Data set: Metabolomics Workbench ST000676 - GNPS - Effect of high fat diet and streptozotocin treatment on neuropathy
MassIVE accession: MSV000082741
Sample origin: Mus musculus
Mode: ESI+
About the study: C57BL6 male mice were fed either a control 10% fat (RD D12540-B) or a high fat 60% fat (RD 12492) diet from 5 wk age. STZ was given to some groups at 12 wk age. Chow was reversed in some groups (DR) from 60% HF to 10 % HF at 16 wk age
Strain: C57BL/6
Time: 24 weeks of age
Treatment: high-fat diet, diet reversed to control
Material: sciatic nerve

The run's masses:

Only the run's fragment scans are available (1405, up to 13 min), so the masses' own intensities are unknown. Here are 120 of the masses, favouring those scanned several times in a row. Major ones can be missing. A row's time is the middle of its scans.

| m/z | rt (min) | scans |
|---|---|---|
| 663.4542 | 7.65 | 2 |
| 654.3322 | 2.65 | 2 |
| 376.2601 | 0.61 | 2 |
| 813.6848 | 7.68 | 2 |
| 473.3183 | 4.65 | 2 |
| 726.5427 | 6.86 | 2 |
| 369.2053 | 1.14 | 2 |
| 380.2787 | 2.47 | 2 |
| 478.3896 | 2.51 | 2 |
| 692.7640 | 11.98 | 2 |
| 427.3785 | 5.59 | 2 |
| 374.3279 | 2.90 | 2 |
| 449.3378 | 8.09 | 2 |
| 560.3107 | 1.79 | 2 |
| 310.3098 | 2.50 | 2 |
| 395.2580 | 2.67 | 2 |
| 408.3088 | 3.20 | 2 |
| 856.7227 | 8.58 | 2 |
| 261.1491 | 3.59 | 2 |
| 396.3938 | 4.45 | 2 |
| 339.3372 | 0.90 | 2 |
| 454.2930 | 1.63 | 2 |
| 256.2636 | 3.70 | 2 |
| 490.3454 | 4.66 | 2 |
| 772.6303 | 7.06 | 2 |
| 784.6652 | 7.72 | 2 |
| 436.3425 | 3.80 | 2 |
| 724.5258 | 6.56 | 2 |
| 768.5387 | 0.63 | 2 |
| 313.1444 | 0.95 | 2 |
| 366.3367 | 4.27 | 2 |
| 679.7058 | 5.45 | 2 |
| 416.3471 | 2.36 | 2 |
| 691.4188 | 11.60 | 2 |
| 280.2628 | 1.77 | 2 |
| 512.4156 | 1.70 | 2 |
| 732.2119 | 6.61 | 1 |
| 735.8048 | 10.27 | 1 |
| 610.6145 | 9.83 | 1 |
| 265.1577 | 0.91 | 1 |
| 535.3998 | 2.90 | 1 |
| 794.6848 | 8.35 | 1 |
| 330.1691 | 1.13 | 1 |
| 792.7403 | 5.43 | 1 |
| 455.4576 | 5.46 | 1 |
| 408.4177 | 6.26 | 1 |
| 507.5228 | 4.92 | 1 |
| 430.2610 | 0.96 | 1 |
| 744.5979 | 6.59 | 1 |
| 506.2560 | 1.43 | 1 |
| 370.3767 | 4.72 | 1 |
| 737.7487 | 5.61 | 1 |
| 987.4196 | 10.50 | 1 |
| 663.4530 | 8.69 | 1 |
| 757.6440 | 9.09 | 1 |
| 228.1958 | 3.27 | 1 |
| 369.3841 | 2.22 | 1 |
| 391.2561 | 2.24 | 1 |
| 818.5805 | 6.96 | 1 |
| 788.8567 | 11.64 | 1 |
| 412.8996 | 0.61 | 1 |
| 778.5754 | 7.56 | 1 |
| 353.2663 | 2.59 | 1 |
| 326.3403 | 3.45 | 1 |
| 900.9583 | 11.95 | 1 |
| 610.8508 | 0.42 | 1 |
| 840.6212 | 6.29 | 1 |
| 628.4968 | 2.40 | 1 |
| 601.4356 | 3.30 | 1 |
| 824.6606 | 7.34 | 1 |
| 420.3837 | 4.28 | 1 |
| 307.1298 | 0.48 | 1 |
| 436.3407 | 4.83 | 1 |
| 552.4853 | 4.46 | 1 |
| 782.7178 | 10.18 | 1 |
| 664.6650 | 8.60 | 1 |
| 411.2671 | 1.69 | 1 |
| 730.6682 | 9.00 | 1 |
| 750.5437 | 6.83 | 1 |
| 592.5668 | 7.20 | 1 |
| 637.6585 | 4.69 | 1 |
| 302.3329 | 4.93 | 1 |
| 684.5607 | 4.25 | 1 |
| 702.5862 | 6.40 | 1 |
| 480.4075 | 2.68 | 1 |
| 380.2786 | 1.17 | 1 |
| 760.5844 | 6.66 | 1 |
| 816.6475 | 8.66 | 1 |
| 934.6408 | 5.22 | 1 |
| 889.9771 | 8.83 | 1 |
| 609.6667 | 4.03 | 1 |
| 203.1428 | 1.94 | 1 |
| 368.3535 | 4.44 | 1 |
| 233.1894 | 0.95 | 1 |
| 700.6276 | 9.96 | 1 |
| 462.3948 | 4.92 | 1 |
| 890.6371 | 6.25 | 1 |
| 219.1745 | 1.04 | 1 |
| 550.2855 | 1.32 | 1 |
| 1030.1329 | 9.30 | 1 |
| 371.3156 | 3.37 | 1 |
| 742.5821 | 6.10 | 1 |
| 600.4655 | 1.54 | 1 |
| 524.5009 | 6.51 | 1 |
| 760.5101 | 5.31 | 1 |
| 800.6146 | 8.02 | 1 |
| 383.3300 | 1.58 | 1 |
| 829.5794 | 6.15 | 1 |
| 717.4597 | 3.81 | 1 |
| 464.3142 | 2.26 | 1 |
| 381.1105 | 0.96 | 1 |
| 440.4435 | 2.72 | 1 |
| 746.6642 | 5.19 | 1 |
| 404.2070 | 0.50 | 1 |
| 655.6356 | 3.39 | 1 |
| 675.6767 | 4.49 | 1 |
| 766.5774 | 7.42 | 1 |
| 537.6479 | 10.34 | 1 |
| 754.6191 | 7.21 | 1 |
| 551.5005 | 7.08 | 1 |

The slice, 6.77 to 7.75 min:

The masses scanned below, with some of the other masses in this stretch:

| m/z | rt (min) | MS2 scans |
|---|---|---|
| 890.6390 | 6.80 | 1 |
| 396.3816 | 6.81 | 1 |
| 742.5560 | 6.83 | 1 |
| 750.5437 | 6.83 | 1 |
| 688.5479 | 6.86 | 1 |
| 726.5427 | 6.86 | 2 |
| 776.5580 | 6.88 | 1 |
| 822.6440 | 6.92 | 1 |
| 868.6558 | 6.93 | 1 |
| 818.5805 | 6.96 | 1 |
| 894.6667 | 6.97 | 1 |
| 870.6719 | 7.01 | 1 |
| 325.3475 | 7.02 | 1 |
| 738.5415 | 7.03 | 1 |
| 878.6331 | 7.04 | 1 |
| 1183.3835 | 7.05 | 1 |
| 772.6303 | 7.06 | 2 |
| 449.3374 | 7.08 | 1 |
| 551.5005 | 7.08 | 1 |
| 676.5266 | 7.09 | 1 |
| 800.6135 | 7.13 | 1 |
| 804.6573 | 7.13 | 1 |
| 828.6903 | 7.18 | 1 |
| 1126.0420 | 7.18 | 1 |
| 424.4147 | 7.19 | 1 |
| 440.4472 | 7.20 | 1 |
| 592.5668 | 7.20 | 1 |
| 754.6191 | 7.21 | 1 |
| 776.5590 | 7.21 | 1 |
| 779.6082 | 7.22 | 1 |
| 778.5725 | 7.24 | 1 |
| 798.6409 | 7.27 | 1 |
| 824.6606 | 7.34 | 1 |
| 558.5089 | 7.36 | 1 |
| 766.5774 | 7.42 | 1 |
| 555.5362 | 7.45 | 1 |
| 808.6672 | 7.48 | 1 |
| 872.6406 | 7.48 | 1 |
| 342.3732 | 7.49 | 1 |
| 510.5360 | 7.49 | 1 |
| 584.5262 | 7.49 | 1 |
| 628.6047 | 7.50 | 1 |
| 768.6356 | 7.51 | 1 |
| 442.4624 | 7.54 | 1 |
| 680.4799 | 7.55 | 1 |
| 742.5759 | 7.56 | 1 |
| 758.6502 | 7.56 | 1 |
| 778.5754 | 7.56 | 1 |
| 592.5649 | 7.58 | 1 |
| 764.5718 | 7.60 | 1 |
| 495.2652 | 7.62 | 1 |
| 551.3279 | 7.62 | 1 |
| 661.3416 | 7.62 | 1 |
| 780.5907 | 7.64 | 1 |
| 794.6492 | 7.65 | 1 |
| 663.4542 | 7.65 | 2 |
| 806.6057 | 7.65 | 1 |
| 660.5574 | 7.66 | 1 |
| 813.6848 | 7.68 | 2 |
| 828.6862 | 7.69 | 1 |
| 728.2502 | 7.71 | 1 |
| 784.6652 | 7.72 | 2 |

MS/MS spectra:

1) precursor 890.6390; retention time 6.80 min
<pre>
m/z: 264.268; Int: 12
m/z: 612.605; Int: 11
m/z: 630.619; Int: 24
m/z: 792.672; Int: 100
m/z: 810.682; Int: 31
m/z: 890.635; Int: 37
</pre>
Ion formula C48H92NO11S+; adduct and structure open. Likely class: Sphingolipids.
Fragment ions: 264.268 C18H34N+; 630.619 C42H80NO2+; 792.672 C48H90NO7+ (loss of H2O4S); 810.682 C48H92NO8+ (loss of SO3); 890.635 C48H92NO11S+ precursor

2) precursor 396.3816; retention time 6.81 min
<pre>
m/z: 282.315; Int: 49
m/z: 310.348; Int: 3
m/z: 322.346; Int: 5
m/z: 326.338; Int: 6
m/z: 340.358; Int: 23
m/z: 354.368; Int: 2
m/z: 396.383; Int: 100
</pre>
Ion formula probably C25H50NO2+.
Fragment ions: 282.315 C19H40N+; 310.348 C21H44N+ (loss of C4H6O2); 322.346 C22H44N+ (loss of C3H6O2); 340.358 C22H46NO+ (loss of C3H4O); 396.383 C25H50NO2+ precursor

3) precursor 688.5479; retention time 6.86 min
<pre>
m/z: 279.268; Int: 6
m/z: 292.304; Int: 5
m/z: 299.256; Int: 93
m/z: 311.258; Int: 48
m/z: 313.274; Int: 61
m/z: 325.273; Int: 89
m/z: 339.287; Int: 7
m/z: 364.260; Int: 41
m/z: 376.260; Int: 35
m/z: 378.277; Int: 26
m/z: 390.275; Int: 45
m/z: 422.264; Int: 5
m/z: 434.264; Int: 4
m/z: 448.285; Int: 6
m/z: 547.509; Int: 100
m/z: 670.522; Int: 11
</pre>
Formula candidates: C42H74NO6+ 0.33.

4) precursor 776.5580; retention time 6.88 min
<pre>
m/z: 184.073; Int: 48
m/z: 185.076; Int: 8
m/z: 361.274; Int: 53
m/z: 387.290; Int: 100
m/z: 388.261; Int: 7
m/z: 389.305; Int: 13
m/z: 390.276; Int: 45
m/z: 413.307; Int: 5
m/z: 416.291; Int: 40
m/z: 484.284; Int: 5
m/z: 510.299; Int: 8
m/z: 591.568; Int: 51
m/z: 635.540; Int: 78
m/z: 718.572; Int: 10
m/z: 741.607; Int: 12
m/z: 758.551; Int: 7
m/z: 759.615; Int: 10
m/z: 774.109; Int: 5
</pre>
Ion formula C45H79NO7P+; adduct and structure open. Likely class: Glycerophospholipids.
Fragment ions: 184.073 C5H15NO4P+; 361.274 C23H37O3+; 387.290 C25H39O3+; 388.261 C20H39NO4P+; 389.305 C25H41O3+; 390.276 C20H41NO4P+; 413.307 C27H41O3+; 416.291 C22H43NO4P+; 484.284 C25H43NO6P+; 510.299 C27H45NO6P+; 591.568 C39H75O3+; 635.540 C43H71O3+; 758.551 C45H77NO6P+ (loss of H2O)

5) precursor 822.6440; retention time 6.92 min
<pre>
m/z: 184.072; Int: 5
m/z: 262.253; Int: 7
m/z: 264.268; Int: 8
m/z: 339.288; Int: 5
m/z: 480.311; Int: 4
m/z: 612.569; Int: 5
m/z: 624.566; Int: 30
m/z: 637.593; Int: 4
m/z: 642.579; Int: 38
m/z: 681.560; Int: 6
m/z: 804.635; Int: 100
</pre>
[M+H]+ of HexCer 42:4;O3, C48H87NO9.
Fragment ions: 262.253 C18H32N+; 264.268 C18H34N+; 339.288 C21H39O3+; 637.593 C44H77O2+; 804.635 C48H86NO8+ (loss of H2O)

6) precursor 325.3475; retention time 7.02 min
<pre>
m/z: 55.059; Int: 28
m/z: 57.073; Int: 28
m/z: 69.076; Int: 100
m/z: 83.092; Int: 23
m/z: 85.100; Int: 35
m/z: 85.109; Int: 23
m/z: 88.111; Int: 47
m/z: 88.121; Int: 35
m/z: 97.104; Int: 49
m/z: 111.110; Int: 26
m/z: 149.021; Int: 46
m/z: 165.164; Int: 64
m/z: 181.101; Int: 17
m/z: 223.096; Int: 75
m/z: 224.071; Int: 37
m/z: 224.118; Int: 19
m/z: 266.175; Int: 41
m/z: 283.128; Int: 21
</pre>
By mass alone: 85.100 C6H13+.

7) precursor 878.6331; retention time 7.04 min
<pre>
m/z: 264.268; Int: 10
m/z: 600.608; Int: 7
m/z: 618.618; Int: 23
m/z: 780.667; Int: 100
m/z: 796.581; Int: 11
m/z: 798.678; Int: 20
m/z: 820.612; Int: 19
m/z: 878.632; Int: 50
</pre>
Likely formula C47H91NO11S ([M+H]+, ion C47H92NO11S+). Likely class: Sphingolipids.
Fragment ions: 264.268 C18H34N+; 600.608 C41H78NO+; 618.618 C41H80NO2+; 780.667 C47H90NO7+ (loss of H2O4S); 796.581 C45H82NO8S+; 798.678 C47H92NO8+ (loss of SO3); 878.632 C47H92NO11S+ precursor

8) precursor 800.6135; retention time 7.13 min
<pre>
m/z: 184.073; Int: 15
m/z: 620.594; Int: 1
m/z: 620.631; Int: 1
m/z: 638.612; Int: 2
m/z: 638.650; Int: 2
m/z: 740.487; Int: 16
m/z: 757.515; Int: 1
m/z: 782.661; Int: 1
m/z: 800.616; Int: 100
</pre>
Ion formula C45H87NO8P+; adduct and structure open.
Fragment ions: 184.073 C5H15NO4P+; 620.631 C41H82NO2+; 638.612 C40H80NO4+; 800.616 C45H87NO8P+ precursor

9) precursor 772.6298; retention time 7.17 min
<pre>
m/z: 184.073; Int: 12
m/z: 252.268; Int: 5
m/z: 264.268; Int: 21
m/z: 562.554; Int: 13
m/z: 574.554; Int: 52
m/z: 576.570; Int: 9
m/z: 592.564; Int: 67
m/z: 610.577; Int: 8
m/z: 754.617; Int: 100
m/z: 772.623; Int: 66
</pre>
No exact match. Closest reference: HexCer 35:1;O2 ([M+H]+ 714.5878), shifted by +58.0419 (+C3H6O). Ion C44H86NO9+, neutral C44H85NO9. The formula is firmer than the structure.
Fragment ions: 252.268 C17H34N+; 264.268 C18H34N+; 562.554 C37H72NO2+; 574.554 C38H72NO2+; 576.570 C38H74NO2+; 592.564 C38H74NO3+; 754.617 C44H84NO8+ (loss of H2O); 772.623 C44H86NO9+ precursor

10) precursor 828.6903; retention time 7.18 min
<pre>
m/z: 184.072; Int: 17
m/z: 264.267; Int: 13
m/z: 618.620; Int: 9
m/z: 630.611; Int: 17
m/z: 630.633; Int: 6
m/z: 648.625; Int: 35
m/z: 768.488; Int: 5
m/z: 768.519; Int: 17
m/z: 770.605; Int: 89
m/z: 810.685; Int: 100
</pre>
[M+H]+ of HexCer 42:1;O3, C48H93NO9.
Fragment ions: 618.620 C41H80NO2+; 630.611 C46H78+•; 648.625 C42H82NO3+; 810.685 C48H92NO8+ (loss of H2O)

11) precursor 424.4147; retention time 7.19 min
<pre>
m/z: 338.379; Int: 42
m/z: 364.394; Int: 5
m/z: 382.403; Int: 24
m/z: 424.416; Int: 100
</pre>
Ion formula C27H54NO2+; adduct and structure open.
Fragment ions: 338.379 C23H48N+ (loss of C4H6O2); 364.394 C25H50N+ (loss of C2H4O2); 382.403 C25H52NO+ (loss of C2H2O); 424.416 C27H54NO2+ precursor

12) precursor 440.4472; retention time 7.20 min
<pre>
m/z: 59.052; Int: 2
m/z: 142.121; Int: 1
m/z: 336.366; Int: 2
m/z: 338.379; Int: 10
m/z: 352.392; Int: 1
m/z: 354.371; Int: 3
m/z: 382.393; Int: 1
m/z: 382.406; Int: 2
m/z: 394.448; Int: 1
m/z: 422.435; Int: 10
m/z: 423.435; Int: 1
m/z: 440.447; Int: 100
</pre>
Level 4: C28H57NO2 | [M+H]+.
Fragment ions: 338.379 C23H48N+; 352.392 C24H50N+ (loss of C4H8O2); 354.371 C23H48NO+ (loss of C5H10O); 382.406 C25H52NO+ (loss of C3H6O); 422.435 C28H56NO+ (loss of H2O); 440.447 C28H58NO2+ precursor

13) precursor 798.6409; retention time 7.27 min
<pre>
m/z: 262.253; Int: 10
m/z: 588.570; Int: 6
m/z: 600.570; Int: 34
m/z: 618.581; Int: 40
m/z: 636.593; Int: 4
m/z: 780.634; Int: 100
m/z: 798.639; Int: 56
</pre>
Precursor loses H2O to 780.634, C6H12O6 to 618.581. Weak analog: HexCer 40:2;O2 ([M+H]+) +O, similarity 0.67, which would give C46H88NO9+.

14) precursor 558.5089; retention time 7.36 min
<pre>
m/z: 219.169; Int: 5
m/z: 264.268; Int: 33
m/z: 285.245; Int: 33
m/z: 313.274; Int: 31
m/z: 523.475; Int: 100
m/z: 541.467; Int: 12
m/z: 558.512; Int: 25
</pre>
Ion formula C33H68NO5+; adduct and structure open.
Fragment ions: 264.268 C18H34N+; 285.245 C20H31N+•; 313.274 C19H37O3+; 523.475 C33H63O4+ (loss of H2O + NH3); 558.512 C33H68NO5+ precursor

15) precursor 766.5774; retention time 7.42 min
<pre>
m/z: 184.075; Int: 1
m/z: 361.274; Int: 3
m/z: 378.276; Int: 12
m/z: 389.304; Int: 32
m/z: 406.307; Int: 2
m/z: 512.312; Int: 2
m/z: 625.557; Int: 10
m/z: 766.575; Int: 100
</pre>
Ion formula C44H81NO7P+; adduct and structure open.
Fragment ions: 184.075 C5H15NO4P+; 361.274 C23H37O3+; 378.276 C19H41NO4P+; 389.304 C25H41O3+; 406.307 C21H45NO4P+; 512.312 C27H47NO6P+; 625.557 C42H73O3+; 766.575 C44H81NO7P+ precursor

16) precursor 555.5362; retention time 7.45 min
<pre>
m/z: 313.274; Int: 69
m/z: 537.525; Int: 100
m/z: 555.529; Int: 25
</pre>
Ion formula C35H71O4+; adduct and structure open. Likely class: Glycerolipids.
Fragment ions: 313.274 C19H37O3+; 537.525 C35H69O3+ (loss of H2O); 555.529 C35H71O4+ precursor

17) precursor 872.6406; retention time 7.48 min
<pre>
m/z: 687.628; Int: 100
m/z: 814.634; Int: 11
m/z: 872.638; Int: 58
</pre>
Fragments are those of a phosphatidylserine. Mass fits PS 42:2, C48H90NO10P, as [M+H]+.
Fragment ions: 687.628 C45H83O4+; 814.634 C46H89NO8P+ (loss of C2H2O2); 872.638 C48H91NO10P+ precursor

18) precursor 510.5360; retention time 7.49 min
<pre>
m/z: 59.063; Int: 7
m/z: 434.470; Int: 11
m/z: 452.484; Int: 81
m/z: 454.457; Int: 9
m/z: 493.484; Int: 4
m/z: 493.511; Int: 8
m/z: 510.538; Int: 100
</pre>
Precursor loses NH3 to 493.511. Formula candidates: C32H68N3O+ 0.93. Top candidate: [M+H]+ of C32H67N3O. If C32H68N3O+: fragments: 493.511 C32H65N2O+, 452.484 C30H62NO+, 434.470 C30H60N+.

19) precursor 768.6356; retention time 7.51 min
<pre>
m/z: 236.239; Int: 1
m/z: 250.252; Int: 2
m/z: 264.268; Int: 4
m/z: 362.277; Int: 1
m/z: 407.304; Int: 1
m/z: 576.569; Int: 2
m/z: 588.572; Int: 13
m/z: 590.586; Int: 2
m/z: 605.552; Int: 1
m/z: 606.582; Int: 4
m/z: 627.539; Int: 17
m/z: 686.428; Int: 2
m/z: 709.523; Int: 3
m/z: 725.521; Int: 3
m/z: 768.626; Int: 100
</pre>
Ion formula C45H86NO8+; adduct and structure open.
Fragment ions: 250.252 C17H32N+; 264.268 C18H34N+; 576.569 C38H74NO2+; 588.572 C39H74NO2+; 590.586 C39H76NO2+; 605.552 C39H73O4+; 606.582 C39H76NO3+

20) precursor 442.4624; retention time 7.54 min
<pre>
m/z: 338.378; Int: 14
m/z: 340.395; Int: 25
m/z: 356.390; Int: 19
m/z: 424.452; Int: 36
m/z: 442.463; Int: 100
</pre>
Ion formula C28H60NO2+; adduct and structure open.
Fragment ions: 338.378 C23H48N+; 340.395 C23H50N+; 356.390 C23H50NO+ (loss of C5H10O); 424.452 C28H58NO+ (loss of H2O); 442.463 C28H60NO2+ precursor

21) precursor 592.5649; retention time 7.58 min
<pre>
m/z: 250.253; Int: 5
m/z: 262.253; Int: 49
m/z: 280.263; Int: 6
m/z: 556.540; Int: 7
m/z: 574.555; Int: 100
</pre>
Likely formula C38H73NO3 ([M+H]+, ion C38H74NO3+).
Fragment ions: 250.253 C17H32N+; 262.253 C18H32N+; 280.263 C18H34NO+; 574.555 C38H72NO2+ (loss of H2O)

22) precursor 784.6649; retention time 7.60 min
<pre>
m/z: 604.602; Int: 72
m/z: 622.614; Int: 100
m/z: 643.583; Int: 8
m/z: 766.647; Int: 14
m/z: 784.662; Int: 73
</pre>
Likely formula C46H89NO8 ([M+H]+, ion C46H90NO8+).
Fragment ions: 604.602 C40H78NO2+; 622.614 C40H80NO3+; 784.662 C46H90NO8+ precursor

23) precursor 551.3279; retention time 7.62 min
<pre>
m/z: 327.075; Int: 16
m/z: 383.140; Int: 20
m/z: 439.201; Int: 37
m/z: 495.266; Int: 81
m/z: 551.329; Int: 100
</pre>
Likely formula C34H47O4P ([M+H]+, ion C34H48O4P+).
Fragment ions: 383.140 C22H24O4P+; 439.201 C26H32O4P+; 495.266 C30H40O4P+ (loss of C4H8); 551.329 C34H48O4P+ precursor
Structure candidates for C34H47O4P [M+H]+, most likely first: bis(2,4-ditert-butylphenyl) phenyl phosphate, CC(C)(C)c1ccc(OP(=O)(Oc2ccccc2)Oc2ccc(C(C)(C)C)cc2C(C)(C)C)c(C(C)(C)C)c1 (28%); CC(C)(C)c1ccc(OP(=O)(Oc2ccc(C(C)(C)C)cc2)Oc2ccc(C(C)(C)C)cc2C(C)(C)C)cc1 (in silico) (3%); something else (69%)

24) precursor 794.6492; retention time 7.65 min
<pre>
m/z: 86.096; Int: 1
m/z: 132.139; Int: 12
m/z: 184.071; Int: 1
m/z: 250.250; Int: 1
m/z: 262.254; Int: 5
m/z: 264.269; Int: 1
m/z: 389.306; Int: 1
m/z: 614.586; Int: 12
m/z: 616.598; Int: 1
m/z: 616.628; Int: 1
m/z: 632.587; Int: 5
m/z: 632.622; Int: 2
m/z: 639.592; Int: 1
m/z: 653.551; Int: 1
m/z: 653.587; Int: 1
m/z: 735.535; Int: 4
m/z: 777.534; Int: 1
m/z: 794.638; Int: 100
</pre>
A weak lead: HexCer 41:2;O3, C47H89NO9, [M+H-H2O]+.
Fragment ions: 86.096 C5H12N+; 132.139 C7H18NO+; 262.254 C18H32N+; 264.269 C18H34N+; 389.306 C25H41O3+; 614.586 C41H76NO2+; 616.598 C45H76+•; 632.587 C37H78NO6+; 632.622 C46H80+•; 639.592 C40H79O5+; 653.587 C44H77O3+

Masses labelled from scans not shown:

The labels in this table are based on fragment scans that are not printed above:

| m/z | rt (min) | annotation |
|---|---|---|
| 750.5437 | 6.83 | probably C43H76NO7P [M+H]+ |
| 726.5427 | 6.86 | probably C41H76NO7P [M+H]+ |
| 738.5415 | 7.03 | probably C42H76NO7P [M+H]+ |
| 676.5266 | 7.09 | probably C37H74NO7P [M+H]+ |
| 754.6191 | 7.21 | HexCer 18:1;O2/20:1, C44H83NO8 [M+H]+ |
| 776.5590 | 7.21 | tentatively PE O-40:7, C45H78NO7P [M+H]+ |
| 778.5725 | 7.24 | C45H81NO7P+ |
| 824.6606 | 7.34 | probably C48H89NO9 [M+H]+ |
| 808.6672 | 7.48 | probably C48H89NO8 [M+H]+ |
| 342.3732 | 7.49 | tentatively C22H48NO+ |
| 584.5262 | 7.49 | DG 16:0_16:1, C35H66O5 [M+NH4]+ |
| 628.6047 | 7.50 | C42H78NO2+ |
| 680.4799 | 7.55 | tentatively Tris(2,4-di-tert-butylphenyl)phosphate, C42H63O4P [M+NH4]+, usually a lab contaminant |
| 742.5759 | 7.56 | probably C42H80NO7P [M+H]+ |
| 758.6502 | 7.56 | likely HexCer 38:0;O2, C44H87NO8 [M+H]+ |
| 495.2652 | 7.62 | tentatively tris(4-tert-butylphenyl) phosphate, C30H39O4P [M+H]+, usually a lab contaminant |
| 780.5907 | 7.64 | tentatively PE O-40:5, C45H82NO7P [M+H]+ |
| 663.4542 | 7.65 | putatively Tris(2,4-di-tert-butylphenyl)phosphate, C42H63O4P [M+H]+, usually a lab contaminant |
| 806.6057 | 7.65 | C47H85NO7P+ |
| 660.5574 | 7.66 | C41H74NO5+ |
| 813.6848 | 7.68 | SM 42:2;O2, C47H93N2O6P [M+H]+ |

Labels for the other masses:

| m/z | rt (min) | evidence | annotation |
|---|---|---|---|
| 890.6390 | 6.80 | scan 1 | C48H92NO11S+ |
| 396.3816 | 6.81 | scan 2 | tentatively C25H50NO2+ |
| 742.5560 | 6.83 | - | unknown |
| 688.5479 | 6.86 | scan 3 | unknown |
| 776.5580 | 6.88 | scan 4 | C45H79NO7P+ |
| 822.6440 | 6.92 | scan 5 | HexCer 42:4;O3, C48H87NO9 [M+H]+ |
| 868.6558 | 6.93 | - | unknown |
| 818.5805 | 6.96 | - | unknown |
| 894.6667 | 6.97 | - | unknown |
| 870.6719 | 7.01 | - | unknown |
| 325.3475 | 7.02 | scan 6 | unknown |
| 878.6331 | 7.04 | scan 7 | probably C47H91NO11S [M+H]+ |
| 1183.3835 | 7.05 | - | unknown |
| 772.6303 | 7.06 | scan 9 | probably C44H85NO9 [M+H]+ |
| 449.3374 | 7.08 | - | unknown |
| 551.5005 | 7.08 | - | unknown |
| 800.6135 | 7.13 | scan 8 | C45H87NO8P+ |
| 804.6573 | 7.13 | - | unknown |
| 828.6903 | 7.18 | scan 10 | HexCer 42:1;O3, C48H93NO9 [M+H]+ |
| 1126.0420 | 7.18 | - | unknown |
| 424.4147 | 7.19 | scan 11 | C27H54NO2+ |
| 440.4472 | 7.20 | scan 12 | probably C28H57NO2 [M+H]+ |
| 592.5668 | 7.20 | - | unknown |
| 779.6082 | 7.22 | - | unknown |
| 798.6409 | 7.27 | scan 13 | unknown |
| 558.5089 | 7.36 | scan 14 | C33H68NO5+ |
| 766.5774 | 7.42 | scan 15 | C44H81NO7P+ |
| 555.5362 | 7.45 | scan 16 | C35H71O4+ |
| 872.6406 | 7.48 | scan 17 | PS 42:2, C48H90NO10P [M+H]+ |
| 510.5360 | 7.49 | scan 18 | unknown |
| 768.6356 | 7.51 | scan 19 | C45H86NO8+ |
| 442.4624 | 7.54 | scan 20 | C28H60NO2+ |
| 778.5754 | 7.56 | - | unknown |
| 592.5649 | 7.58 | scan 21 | probably C38H73NO3 [M+H]+ |
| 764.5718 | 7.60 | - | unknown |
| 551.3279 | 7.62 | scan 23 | probably C34H47O4P [M+H]+ |
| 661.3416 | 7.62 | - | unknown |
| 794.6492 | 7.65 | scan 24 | tentatively HexCer 41:2;O3, C47H89NO9 [M+H-H2O]+ |
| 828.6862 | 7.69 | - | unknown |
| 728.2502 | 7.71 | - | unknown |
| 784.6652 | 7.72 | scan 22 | probably C46H89NO8 [M+H]+ |